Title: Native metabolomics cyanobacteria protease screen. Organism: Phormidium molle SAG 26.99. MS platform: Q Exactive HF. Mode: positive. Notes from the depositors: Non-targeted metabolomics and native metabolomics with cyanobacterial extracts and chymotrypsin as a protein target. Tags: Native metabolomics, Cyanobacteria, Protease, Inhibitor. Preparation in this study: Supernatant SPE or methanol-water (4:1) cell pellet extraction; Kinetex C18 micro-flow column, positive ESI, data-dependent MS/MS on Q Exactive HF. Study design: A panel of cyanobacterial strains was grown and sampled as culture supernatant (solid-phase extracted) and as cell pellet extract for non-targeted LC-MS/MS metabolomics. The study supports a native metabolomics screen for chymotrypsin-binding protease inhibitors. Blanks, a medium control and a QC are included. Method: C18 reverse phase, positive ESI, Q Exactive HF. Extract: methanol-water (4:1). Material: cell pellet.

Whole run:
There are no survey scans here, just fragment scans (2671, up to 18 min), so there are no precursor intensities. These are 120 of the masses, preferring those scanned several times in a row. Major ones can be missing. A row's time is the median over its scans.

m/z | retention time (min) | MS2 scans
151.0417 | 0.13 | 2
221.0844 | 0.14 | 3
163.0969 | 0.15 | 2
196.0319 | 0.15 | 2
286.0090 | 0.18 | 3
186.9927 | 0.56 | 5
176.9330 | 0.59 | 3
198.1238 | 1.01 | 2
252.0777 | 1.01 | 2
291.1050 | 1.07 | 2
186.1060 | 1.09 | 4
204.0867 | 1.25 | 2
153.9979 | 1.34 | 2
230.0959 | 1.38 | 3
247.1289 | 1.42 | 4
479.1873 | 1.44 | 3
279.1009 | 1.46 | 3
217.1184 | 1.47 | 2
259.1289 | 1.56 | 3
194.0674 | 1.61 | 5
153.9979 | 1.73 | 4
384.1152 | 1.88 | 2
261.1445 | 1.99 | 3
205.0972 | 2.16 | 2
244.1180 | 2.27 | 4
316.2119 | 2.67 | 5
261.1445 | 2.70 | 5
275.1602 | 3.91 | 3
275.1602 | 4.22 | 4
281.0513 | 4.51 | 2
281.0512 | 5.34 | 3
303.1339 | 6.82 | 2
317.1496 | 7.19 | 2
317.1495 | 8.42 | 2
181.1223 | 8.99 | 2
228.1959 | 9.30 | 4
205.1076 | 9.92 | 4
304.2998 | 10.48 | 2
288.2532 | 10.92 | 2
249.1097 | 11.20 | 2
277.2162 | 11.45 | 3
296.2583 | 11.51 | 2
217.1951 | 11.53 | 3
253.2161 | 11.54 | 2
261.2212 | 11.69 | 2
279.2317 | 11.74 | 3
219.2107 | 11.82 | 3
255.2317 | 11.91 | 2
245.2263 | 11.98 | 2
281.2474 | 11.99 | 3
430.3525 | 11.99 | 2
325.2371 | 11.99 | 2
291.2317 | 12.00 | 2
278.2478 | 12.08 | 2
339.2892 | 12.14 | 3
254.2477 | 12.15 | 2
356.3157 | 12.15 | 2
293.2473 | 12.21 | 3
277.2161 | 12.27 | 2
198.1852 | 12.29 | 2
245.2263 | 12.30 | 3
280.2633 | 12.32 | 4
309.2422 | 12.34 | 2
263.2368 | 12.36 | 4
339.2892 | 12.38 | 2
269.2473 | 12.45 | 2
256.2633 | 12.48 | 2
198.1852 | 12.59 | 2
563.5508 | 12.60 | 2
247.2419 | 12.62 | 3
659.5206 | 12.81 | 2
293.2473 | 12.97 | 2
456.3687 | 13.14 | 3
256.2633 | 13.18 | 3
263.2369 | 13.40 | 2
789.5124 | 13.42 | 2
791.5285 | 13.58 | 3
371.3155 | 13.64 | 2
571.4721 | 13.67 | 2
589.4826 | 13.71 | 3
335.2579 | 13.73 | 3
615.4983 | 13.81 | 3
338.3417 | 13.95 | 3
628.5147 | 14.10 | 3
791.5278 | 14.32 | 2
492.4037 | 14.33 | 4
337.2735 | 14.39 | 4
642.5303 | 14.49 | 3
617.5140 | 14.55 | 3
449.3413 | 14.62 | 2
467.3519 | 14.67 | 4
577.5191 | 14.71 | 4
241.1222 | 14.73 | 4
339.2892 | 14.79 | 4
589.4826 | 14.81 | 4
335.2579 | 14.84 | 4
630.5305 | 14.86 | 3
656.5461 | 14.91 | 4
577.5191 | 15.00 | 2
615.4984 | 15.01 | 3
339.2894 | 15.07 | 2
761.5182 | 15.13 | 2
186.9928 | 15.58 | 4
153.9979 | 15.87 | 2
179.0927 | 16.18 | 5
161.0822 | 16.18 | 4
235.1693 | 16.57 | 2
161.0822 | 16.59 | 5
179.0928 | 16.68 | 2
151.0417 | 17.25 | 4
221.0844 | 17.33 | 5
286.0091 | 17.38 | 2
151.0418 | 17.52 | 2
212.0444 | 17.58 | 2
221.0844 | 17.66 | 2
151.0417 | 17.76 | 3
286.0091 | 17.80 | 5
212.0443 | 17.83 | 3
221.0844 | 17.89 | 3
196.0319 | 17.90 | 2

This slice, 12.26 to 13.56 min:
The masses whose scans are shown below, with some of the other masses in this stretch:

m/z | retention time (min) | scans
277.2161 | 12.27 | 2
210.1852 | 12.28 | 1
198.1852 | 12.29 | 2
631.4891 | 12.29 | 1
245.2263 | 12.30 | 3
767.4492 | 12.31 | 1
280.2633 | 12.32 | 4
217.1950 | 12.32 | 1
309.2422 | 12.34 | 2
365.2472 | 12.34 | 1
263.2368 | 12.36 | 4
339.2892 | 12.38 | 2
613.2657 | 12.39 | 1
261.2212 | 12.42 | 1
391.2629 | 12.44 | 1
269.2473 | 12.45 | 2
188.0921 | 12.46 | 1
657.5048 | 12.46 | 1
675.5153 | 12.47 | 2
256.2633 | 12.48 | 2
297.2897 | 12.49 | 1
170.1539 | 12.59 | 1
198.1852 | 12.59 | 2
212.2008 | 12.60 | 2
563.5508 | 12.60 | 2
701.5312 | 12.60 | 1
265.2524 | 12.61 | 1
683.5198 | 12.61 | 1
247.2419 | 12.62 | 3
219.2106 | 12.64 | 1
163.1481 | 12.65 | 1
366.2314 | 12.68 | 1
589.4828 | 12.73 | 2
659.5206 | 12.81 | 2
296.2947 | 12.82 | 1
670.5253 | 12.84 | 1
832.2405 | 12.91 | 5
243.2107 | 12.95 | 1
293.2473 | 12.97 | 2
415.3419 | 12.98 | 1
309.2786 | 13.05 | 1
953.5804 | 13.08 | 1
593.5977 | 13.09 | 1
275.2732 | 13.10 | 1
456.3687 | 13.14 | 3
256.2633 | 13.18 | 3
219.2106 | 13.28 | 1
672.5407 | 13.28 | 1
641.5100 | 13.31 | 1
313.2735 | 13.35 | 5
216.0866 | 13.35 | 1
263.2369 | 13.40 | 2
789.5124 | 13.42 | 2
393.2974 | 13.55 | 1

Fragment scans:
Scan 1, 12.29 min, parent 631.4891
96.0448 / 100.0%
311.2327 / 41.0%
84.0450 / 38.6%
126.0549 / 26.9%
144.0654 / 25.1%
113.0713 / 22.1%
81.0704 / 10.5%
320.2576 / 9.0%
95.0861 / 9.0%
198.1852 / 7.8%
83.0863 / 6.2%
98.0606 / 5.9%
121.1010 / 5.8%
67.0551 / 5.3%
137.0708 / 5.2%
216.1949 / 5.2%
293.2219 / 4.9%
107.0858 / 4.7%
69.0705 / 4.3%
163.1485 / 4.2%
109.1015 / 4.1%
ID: Ion formula probably C34H67N2O8+.
Peaks:
  m/z 67.0551 C5H7+
  m/z 69.0705 C5H9+
  m/z 81.0704 C6H9+
  m/z 83.0863 C6H11+
  m/z 84.0450 C4H6NO+
  m/z 95.0861 C7H11+
  m/z 96.0448 C5H6NO+
  m/z 98.0606 C5H8NO+
  m/z 107.0858 C8H11+
  m/z 109.1015 C8H13+
  m/z 113.0713 C5H9N2O+
  m/z 121.1010 C9H13+
  m/z 126.0549 C6H8NO2+
  m/z 137.0708 C7H9N2O+
  m/z 144.0654 C6H10NO3+
  m/z 163.1485 C12H19+
  m/z 198.1852 C12H24NO+

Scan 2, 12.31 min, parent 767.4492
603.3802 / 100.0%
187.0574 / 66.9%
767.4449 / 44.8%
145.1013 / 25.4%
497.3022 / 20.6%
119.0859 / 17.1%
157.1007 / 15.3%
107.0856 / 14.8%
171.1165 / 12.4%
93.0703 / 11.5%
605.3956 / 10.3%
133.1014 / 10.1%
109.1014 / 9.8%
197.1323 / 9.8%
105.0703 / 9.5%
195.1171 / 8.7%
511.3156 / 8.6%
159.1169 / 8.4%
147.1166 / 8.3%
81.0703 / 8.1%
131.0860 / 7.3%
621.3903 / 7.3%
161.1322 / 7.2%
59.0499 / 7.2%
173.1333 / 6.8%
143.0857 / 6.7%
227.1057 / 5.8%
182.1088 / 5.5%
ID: C46H64NaO8+; most likely C46H64O8 as [M+Na]+. No structure assigned. Likely class: Prenol lipids.
Peaks:
  m/z 59.0499 C3H7O+
  m/z 81.0703 C6H9+
  m/z 93.0703 C7H9+
  m/z 105.0703 C8H9+
  m/z 107.0856 C8H11+
  m/z 109.1014 C8H13+
  m/z 119.0859 C9H11+
  m/z 131.0860 C10H11+
  m/z 133.1014 C10H13+
  m/z 143.0857 C11H11+
  m/z 145.1013 C11H13+
  m/z 147.1166 C11H15+
  m/z 157.1007 C12H13+
  m/z 159.1169 C12H15+
  m/z 161.1322 C12H17+
  m/z 171.1165 C13H15+
  m/z 173.1333 C13H17+
  m/z 187.0574 C6H12NaO5+
  m/z 195.1171 C15H15+
  m/z 197.1323 C15H17+
  m/z 227.1057 C13H16NaO2+
  m/z 767.4449 C46H64NaO8+ (precursor)

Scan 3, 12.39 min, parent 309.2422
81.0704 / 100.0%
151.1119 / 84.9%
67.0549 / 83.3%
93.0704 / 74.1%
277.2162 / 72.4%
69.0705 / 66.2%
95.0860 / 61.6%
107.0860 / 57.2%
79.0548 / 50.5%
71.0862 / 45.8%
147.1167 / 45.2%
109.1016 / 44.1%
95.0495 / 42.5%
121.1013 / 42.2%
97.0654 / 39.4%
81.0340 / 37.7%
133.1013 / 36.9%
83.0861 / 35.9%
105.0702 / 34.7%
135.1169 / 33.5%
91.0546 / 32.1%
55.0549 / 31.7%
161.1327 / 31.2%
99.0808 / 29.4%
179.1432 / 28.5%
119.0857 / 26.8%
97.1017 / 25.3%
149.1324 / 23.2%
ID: A weak lead: FA 18:3;O methyl ester, C19H32O3, [M+H]+.
Peaks:
  m/z 55.0549 C4H7+
  m/z 67.0549 C5H7+
  m/z 69.0705 C5H9+
  m/z 71.0862 C5H11+
  m/z 79.0548 C6H7+
  m/z 81.0340 C5H5O+
  m/z 81.0704 C6H9+
  m/z 83.0861 C6H11+
  m/z 91.0546 C7H7+
  m/z 93.0704 C7H9+
  m/z 95.0495 C6H7O+
  m/z 95.0860 C7H11+
  m/z 97.0654 C6H9O+
  m/z 97.1017 C7H13+
  m/z 99.0808 C6H11O+
  m/z 105.0702 C8H9+
  m/z 107.0860 C8H11+
  m/z 109.1016 C8H13+
  m/z 119.0857 C9H11+
  m/z 121.1013 C9H13+
  m/z 133.1013 C10H13+
  m/z 135.1169 C10H15+
  m/z 147.1167 C11H15+
  m/z 149.1324 C11H17+
  m/z 151.1119 C10H15O+
  m/z 161.1327 C12H17+
  m/z 179.1432 C12H19O+
  m/z 277.2162 C18H29O2+ (CH4O lost)

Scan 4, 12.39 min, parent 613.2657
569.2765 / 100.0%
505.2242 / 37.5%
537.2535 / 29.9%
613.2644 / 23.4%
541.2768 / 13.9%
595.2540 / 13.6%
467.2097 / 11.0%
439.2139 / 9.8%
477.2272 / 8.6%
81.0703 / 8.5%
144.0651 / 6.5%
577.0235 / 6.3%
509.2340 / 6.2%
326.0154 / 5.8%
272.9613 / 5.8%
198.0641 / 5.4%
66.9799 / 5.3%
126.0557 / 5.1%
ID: Ion formula probably C34H37N4O7+.
Structure candidates for C34H36N4O7 [M+H]+, most likely first:
  C=Cc1c2[nH]c(c1C)C=C1NC(=C(CC(=O)O)c3[nH]c(c(C)c3C(=O)O)C=c3[nH]c(c(C=O)c3CC)=C2)C(CCC(=O)O)C1C (0.08)
  C=Cc1c(C)c2[nH]c1=Cc1[nH]c(c(CC)c1C=O)Cc1[nH]c(c(C(=O)O)c1C)C(CC(=O)O)=C1N=C(C=2)C(C)C1CCC(=O)O (0.04)
  not listed (0.88)
Peaks:
  m/z 81.0703 C6H9+
  m/z 126.0557 C6H8NO2+
  m/z 144.0651 C6H10NO3+
  m/z 467.2097 C28H27N4O3+
  m/z 569.2765 C33H37N4O5+ (CO2 lost)
  m/z 613.2644 C34H37N4O7+ (precursor)

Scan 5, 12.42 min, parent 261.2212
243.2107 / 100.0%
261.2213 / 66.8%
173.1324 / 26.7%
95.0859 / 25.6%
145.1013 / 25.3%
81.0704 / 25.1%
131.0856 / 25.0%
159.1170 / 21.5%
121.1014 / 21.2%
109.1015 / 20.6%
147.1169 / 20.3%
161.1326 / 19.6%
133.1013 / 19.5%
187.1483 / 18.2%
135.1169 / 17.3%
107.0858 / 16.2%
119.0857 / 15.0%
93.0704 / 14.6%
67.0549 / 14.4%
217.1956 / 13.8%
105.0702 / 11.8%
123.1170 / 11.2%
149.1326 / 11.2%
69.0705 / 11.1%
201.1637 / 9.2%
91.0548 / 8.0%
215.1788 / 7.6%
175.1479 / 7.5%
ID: A weak lead: FA 18:3, C18H30O2, [M+H-H2O]+.
Peaks:
  m/z 67.0549 C5H7+
  m/z 69.0705 C5H9+
  m/z 81.0704 C6H9+
  m/z 91.0548 C7H7+
  m/z 93.0704 C7H9+
  m/z 95.0859 C7H11+
  m/z 105.0702 C8H9+
  m/z 107.0858 C8H11+
  m/z 109.1015 C8H13+
  m/z 119.0857 C9H11+
  m/z 121.1014 C9H13+
  m/z 123.1170 C9H15+
  m/z 131.0856 C10H11+
  m/z 133.1013 C10H13+
  m/z 135.1169 C10H15+
  m/z 145.1013 C11H13+
  m/z 147.1169 C11H15+
  m/z 149.1326 C11H17+
  m/z 159.1170 C12H15+
  m/z 161.1326 C12H17+
  m/z 173.1324 C13H17+ (C5H12O lost)
  m/z 175.1479 C13H19+ (C5H10O lost)
  m/z 187.1483 C14H19+ (C4H10O lost)
  m/z 201.1637 C15H21+ (C3H8O lost)
  m/z 217.1956 C16H25+ (C2H4O lost)
  m/z 243.2107 C18H27+ (H2O lost)
  m/z 261.2213 C18H29O+ (precursor)

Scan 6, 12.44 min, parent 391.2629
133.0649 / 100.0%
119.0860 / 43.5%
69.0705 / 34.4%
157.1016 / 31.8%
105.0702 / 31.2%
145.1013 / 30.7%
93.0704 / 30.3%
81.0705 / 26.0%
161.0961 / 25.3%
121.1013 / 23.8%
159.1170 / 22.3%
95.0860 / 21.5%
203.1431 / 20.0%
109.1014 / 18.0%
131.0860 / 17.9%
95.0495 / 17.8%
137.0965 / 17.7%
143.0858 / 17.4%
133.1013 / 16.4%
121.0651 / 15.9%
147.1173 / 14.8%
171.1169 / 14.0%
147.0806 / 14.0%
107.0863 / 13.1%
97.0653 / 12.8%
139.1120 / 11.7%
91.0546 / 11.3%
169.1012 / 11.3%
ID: Ion formula probably C27H35O2+.
Structure candidates for C27H34O2 [M+H]+, most likely first:
  CC(C=CC=O)=CC=CC=C(C)C=CC=C(C)C=CC1=C(C)C(=O)CCC1(C)C (in silico) (0.21)
  not listed (0.79)
Peaks:
  m/z 69.0705 C5H9+
  m/z 81.0705 C6H9+
  m/z 91.0546 C7H7+
  m/z 93.0704 C7H9+
  m/z 95.0495 C6H7O+
  m/z 95.0860 C7H11+
  m/z 97.0653 C6H9O+
  m/z 105.0702 C8H9+
  m/z 107.0863 C8H11+
  m/z 109.1014 C8H13+
  m/z 119.0860 C9H11+
  m/z 121.0651 C8H9O+
  m/z 121.1013 C9H13+
  m/z 131.0860 C10H11+
  m/z 133.0649 C9H9O+
  m/z 133.1013 C10H13+
  m/z 137.0965 C9H13O+
  m/z 139.1120 C9H15O+
  m/z 143.0858 C11H11+
  m/z 145.1013 C11H13+
  m/z 147.0806 C10H11O+
  m/z 147.1173 C11H15+
  m/z 157.1016 C12H13+
  m/z 159.1170 C12H15+
  m/z 161.0961 C11H13O+
  m/z 169.1012 C13H13+
  m/z 171.1169 C13H15+
  m/z 203.1431 C14H19O+

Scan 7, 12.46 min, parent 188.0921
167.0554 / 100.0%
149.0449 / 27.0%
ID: Reads as siloxane background ion.

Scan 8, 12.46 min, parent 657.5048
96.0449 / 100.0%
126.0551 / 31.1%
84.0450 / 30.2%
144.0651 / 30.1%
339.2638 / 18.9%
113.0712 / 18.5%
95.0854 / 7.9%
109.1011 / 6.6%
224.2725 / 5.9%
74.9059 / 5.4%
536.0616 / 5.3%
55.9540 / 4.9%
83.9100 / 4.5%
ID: Small ions: 126.0551 C6H8NO2+, 113.0712 C5H9N2O+, 109.1011 C8H13+, 96.0449 C5H6NO+, 95.0854 C7H11+, 84.0450 C4H6NO+. Possible markers: 84.0450 (glutamate or glutamine fragment). Ranked ion formulas (unconfirmed): C36H69N2O8+, score 0.44.

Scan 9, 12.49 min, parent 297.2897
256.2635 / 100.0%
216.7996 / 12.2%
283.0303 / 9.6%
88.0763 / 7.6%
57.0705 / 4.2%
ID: Ion formula probably C18H37N2O+.
Peaks:
  m/z 57.0705 C4H9+
  m/z 88.0763 C4H10NO+
  m/z 256.2635 C16H34NO+ (C2H3N lost)

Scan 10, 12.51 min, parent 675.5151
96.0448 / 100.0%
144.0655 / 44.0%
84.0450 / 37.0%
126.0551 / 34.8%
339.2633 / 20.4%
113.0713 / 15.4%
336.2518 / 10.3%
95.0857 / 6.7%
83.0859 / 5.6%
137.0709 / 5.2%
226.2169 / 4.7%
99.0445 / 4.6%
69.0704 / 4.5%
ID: Small ions: 144.0655 C6H10NO3+, 137.0709 C7H9N2O+, 126.0551 C6H8NO2+, 113.0713 C5H9N2O+, 96.0448 C5H6NO+, 95.0857 C7H11+, 84.0450 C4H6NO+, 83.0859 C6H11+. Possible markers: 84.0450 (glutamate or glutamine fragment).

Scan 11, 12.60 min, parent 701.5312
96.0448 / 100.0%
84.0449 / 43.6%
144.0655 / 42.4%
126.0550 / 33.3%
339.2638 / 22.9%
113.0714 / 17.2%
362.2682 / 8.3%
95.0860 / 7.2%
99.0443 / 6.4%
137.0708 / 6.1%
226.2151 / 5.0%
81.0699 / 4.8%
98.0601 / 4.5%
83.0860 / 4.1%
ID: Small ions: 144.0655 C6H10NO3+, 126.0550 C6H8NO2+, 113.0714 C5H9N2O+, 99.0443 C5H7O2+, 96.0448 C5H6NO+, 95.0860 C7H11+, 84.0449 C4H6NO+. Possible markers: 84.0449 (glutamate or glutamine fragment).

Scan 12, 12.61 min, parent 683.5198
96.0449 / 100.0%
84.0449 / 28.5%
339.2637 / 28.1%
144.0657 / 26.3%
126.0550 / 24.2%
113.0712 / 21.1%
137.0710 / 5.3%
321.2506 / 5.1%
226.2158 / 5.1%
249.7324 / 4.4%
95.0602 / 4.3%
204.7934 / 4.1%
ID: Ion formula probably C38H71N2O8+.
Peaks:
  m/z 84.0449 C4H6NO+
  m/z 95.0602 C5H7N2+
  m/z 96.0449 C5H6NO+
  m/z 113.0712 C5H9N2O+
  m/z 126.0550 C6H8NO2+
  m/z 137.0710 C7H9N2O+
  m/z 144.0657 C6H10NO3+

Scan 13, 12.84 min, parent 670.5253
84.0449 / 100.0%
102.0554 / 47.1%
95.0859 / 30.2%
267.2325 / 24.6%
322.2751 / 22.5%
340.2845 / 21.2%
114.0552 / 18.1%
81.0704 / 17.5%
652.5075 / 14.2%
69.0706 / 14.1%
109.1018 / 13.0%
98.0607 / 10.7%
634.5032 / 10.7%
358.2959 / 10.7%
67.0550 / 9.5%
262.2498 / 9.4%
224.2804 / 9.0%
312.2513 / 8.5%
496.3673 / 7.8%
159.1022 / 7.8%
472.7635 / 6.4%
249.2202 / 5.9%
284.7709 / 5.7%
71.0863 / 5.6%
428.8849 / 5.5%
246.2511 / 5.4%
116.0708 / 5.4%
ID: Ion formula probably C38H72NO8+.
Peaks:
  m/z 67.0550 C5H7+
  m/z 69.0706 C5H9+
  m/z 71.0863 C5H11+
  m/z 81.0704 C6H9+
  m/z 95.0859 C7H11+
  m/z 109.1018 C8H13+
  m/z 159.1022 C8H15O3+
  m/z 267.2325 C17H31O2+
  m/z 322.2751 C20H36NO2+
  m/z 340.2845 C20H38NO3+
  m/z 358.2959 C20H40NO4+

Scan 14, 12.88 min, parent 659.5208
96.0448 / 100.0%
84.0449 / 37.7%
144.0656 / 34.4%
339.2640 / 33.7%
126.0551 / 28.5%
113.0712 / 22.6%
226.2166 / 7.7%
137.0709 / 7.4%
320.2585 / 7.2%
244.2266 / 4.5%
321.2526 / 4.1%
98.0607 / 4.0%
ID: Ion formula probably C36H71N2O8+.
Peaks:
  m/z 84.0449 C4H6NO+
  m/z 96.0448 C5H6NO+
  m/z 98.0607 C5H8NO+
  m/z 113.0712 C5H9N2O+
  m/z 126.0551 C6H8NO2+
  m/z 137.0709 C7H9N2O+
  m/z 144.0656 C6H10NO3+
  m/z 226.2166 C14H28NO+
  m/z 320.2585 C20H34NO2+

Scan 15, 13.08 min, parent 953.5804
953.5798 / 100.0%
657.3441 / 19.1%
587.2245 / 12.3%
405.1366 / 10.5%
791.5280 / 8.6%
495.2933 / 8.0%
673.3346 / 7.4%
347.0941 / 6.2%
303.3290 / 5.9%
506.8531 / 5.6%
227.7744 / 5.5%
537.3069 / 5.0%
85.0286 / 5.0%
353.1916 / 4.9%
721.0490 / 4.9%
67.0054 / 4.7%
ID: Losses from the precursor: C6H10O5 to 791.5280. Small ions: 85.0286 C4H5O2+.

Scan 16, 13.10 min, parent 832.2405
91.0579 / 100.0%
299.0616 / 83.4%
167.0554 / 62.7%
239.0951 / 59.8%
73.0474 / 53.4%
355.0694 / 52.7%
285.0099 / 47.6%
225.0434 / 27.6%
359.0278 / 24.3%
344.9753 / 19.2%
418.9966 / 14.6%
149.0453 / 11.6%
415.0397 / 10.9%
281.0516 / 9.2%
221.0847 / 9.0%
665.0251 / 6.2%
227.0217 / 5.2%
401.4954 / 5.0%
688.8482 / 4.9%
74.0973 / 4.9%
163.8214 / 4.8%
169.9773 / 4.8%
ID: Reads as siloxane background ion.

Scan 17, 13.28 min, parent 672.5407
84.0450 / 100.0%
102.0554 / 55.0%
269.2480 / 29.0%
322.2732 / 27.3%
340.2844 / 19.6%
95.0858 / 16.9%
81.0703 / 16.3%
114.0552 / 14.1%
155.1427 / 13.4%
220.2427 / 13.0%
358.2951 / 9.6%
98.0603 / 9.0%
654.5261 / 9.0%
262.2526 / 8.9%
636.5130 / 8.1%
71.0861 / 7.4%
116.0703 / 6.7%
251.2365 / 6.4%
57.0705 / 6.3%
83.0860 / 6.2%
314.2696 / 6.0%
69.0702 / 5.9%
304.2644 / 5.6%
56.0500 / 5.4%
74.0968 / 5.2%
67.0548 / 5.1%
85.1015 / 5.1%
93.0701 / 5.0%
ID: C38H74NO8+; most likely C38H73NO8 as [M+H]+. No structure assigned.
Peaks:
  m/z 56.0500 C3H6N+
  m/z 57.0705 C4H9+
  m/z 67.0548 C5H7+
  m/z 69.0702 C5H9+
  m/z 71.0861 C5H11+
  m/z 74.0968 C4H12N+
  m/z 81.0703 C6H9+
  m/z 83.0860 C6H11+
  m/z 84.0450 C4H6NO+
  m/z 85.1015 C6H13+
  m/z 93.0701 C7H9+
  m/z 95.0858 C7H11+
  m/z 98.0603 C5H8NO+
  m/z 102.0554 C4H8NO2+
  m/z 114.0552 C5H8NO2+
  m/z 116.0703 C5H10NO2+
  m/z 155.1427 C10H19O+
  m/z 269.2480 C17H33O2+
  m/z 304.2644 C20H34NO+
  m/z 314.2696 C18H36NO3+
  m/z 358.2951 C20H40NO4+

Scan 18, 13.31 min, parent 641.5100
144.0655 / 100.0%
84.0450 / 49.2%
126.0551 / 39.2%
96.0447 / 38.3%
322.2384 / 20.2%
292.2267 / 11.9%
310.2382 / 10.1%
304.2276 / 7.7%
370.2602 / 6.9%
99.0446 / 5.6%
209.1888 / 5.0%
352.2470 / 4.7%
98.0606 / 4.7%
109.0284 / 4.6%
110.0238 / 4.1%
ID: Ion formula probably C36H69N2O7+.
Peaks:
  m/z 84.0450 C4H6NO+
  m/z 96.0447 C5H6NO+
  m/z 98.0606 C5H8NO+
  m/z 99.0446 C5H7O2+
  m/z 109.0284 C6H5O2+
  m/z 110.0238 C5H4NO2+
  m/z 126.0551 C6H8NO2+
  m/z 144.0655 C6H10NO3+
  m/z 304.2276 C19H30NO2+
  m/z 310.2382 C18H32NO3+
  m/z 322.2384 C19H32NO3+
  m/z 370.2602 C20H36NO5+

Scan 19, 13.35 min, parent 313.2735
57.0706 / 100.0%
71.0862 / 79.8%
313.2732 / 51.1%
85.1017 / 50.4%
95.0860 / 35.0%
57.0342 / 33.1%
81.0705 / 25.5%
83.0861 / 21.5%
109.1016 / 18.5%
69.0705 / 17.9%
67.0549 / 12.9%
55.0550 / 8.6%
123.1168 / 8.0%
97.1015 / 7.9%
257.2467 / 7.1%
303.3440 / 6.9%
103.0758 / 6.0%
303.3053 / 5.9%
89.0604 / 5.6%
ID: Probably MG 16:0, C19H38O4, as [M+H-H2O]+.
Peaks:
  m/z 55.0550 C4H7+
  m/z 57.0342 C3H5O+
  m/z 57.0706 C4H9+
  m/z 67.0549 C5H7+
  m/z 69.0705 C5H9+
  m/z 71.0862 C5H11+
  m/z 81.0705 C6H9+
  m/z 83.0861 C6H11+
  m/z 85.1017 C6H13+
  m/z 95.0860 C7H11+
  m/z 97.1015 C7H13+
  m/z 103.0758 C5H11O2+
  m/z 109.1016 C8H13+
  m/z 123.1168 C9H15+
  m/z 313.2732 C19H37O3+ (precursor)

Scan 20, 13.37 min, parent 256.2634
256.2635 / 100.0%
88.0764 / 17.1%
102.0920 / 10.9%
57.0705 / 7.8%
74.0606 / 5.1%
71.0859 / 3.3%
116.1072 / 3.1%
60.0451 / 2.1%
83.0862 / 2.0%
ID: [M+H]+ of C16H33NO; probably Palmitamide, CCCCCCCCCCCCCCCC(N)=O or a near isomer.
Peaks:
  m/z 57.0705 C4H9+
  m/z 60.0451 C2H6NO+
  m/z 71.0859 C5H11+
  m/z 74.0606 C3H8NO+
  m/z 83.0862 C6H11+
  m/z 88.0764 C4H10NO+
  m/z 102.0920 C5H12NO+
  m/z 116.1072 C6H14NO+
  m/z 256.2635 C16H34NO+ (precursor)

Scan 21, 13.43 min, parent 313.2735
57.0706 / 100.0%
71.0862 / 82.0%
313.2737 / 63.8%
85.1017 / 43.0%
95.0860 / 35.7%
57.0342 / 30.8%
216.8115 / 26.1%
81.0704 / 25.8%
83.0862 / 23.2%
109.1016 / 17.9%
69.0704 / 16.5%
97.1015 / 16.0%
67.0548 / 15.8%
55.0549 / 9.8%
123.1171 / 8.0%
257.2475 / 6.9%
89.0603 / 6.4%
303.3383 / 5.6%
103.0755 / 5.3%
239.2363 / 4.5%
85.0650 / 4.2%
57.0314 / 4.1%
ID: Probably MG 16:0, C19H38O4, as [M+H-H2O]+.
Peaks:
  m/z 55.0549 C4H7+
  m/z 57.0342 C3H5O+
  m/z 57.0706 C4H9+
  m/z 67.0548 C5H7+
  m/z 69.0704 C5H9+
  m/z 71.0862 C5H11+
  m/z 81.0704 C6H9+
  m/z 83.0862 C6H11+
  m/z 85.0650 C5H9O+
  m/z 85.1017 C6H13+
  m/z 95.0860 C7H11+
  m/z 97.1015 C7H13+
  m/z 103.0755 C5H11O2+
  m/z 109.1016 C8H13+
  m/z 123.1171 C9H15+
  m/z 257.2475 C16H33O2+ (C3H4O lost)
  m/z 313.2737 C19H37O3+ (precursor)

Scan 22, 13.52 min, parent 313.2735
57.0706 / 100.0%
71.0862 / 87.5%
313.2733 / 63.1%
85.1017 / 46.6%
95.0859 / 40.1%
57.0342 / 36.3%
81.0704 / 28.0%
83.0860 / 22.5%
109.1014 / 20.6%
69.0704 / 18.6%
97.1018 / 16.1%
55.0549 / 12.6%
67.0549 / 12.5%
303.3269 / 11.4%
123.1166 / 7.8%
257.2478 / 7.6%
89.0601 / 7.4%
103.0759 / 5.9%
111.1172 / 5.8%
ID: Probably MG 16:0, C19H38O4, as [M+H-H2O]+.
Peaks:
  m/z 55.0549 C4H7+
  m/z 57.0342 C3H5O+
  m/z 57.0706 C4H9+
  m/z 67.0549 C5H7+
  m/z 69.0704 C5H9+
  m/z 71.0862 C5H11+
  m/z 81.0704 C6H9+
  m/z 83.0860 C6H11+
  m/z 85.1017 C6H13+
  m/z 95.0859 C7H11+
  m/z 97.1018 C7H13+
  m/z 103.0759 C5H11O2+
  m/z 109.1014 C8H13+
  m/z 111.1172 C8H15+
  m/z 123.1166 C9H15+
  m/z 257.2478 C16H33O2+ (C3H4O lost)
  m/z 313.2733 C19H37O3+ (precursor)

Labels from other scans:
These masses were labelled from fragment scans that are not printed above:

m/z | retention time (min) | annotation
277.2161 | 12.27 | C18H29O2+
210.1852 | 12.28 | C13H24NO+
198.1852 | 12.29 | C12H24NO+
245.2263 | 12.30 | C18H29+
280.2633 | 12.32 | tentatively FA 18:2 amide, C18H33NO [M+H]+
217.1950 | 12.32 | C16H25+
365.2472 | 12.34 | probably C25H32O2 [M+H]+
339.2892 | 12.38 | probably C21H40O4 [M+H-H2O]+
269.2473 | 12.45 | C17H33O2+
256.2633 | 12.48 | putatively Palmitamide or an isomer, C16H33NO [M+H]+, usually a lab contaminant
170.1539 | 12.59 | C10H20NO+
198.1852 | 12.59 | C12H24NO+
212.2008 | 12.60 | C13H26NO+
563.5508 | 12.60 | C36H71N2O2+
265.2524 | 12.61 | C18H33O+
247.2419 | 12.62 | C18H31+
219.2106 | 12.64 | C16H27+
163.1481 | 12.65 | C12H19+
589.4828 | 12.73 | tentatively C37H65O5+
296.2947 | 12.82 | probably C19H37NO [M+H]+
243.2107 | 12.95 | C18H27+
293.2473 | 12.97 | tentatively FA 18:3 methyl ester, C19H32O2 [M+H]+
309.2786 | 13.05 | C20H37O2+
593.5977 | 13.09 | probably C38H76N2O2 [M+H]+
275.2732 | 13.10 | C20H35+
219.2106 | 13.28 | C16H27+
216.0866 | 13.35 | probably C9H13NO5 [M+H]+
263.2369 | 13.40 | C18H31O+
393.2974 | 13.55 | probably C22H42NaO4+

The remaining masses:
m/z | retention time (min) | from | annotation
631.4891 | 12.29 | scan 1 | tentatively C34H67N2O8+
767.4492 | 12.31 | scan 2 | probably C46H64O8 [M+Na]+
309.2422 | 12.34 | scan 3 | tentatively FA 18:3;O methyl ester, C19H32O3 [M+H]+
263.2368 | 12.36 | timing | probably [M+H-NH3]+ of the molecule that gives 280.2633 (tentatively FA 18:2 amide)
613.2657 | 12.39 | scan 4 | tentatively C34H37N4O7+
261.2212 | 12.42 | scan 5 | tentatively FA 18:3, C18H30O2 [M+H-H2O]+
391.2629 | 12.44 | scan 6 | tentatively C27H35O2+
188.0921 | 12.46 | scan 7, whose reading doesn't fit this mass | no label
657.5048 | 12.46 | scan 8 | no label
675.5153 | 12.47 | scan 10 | no label
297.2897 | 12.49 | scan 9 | tentatively C18H37N2O+
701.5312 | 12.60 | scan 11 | no label
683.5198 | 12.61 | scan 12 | tentatively C38H71N2O8+
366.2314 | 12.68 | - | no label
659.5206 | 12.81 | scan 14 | tentatively C36H71N2O8+
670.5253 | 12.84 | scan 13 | tentatively C38H72NO8+
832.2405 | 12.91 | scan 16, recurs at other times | probably a siloxane background ion (perhaps background, or a peak's tail)
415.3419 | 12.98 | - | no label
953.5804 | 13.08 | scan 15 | no label
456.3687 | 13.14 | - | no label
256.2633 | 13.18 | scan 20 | likely Palmitamide or an isomer, C16H33NO [M+H]+, usually a lab contaminant
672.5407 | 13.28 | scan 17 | probably C38H73NO8 [M+H]+
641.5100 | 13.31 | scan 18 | tentatively C36H69N2O7+
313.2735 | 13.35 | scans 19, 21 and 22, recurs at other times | likely MG 16:0, C19H38O4 [M+H-H2O]+ (perhaps background, or a peak's tail)
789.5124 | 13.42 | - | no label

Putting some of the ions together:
- At 12.32 min, 2 masses probably come from one molecule, tentatively FA 18:2 amide (C18H33NO): 280.2633 [M+H]+ and 263.2368 [M+H-NH3]+.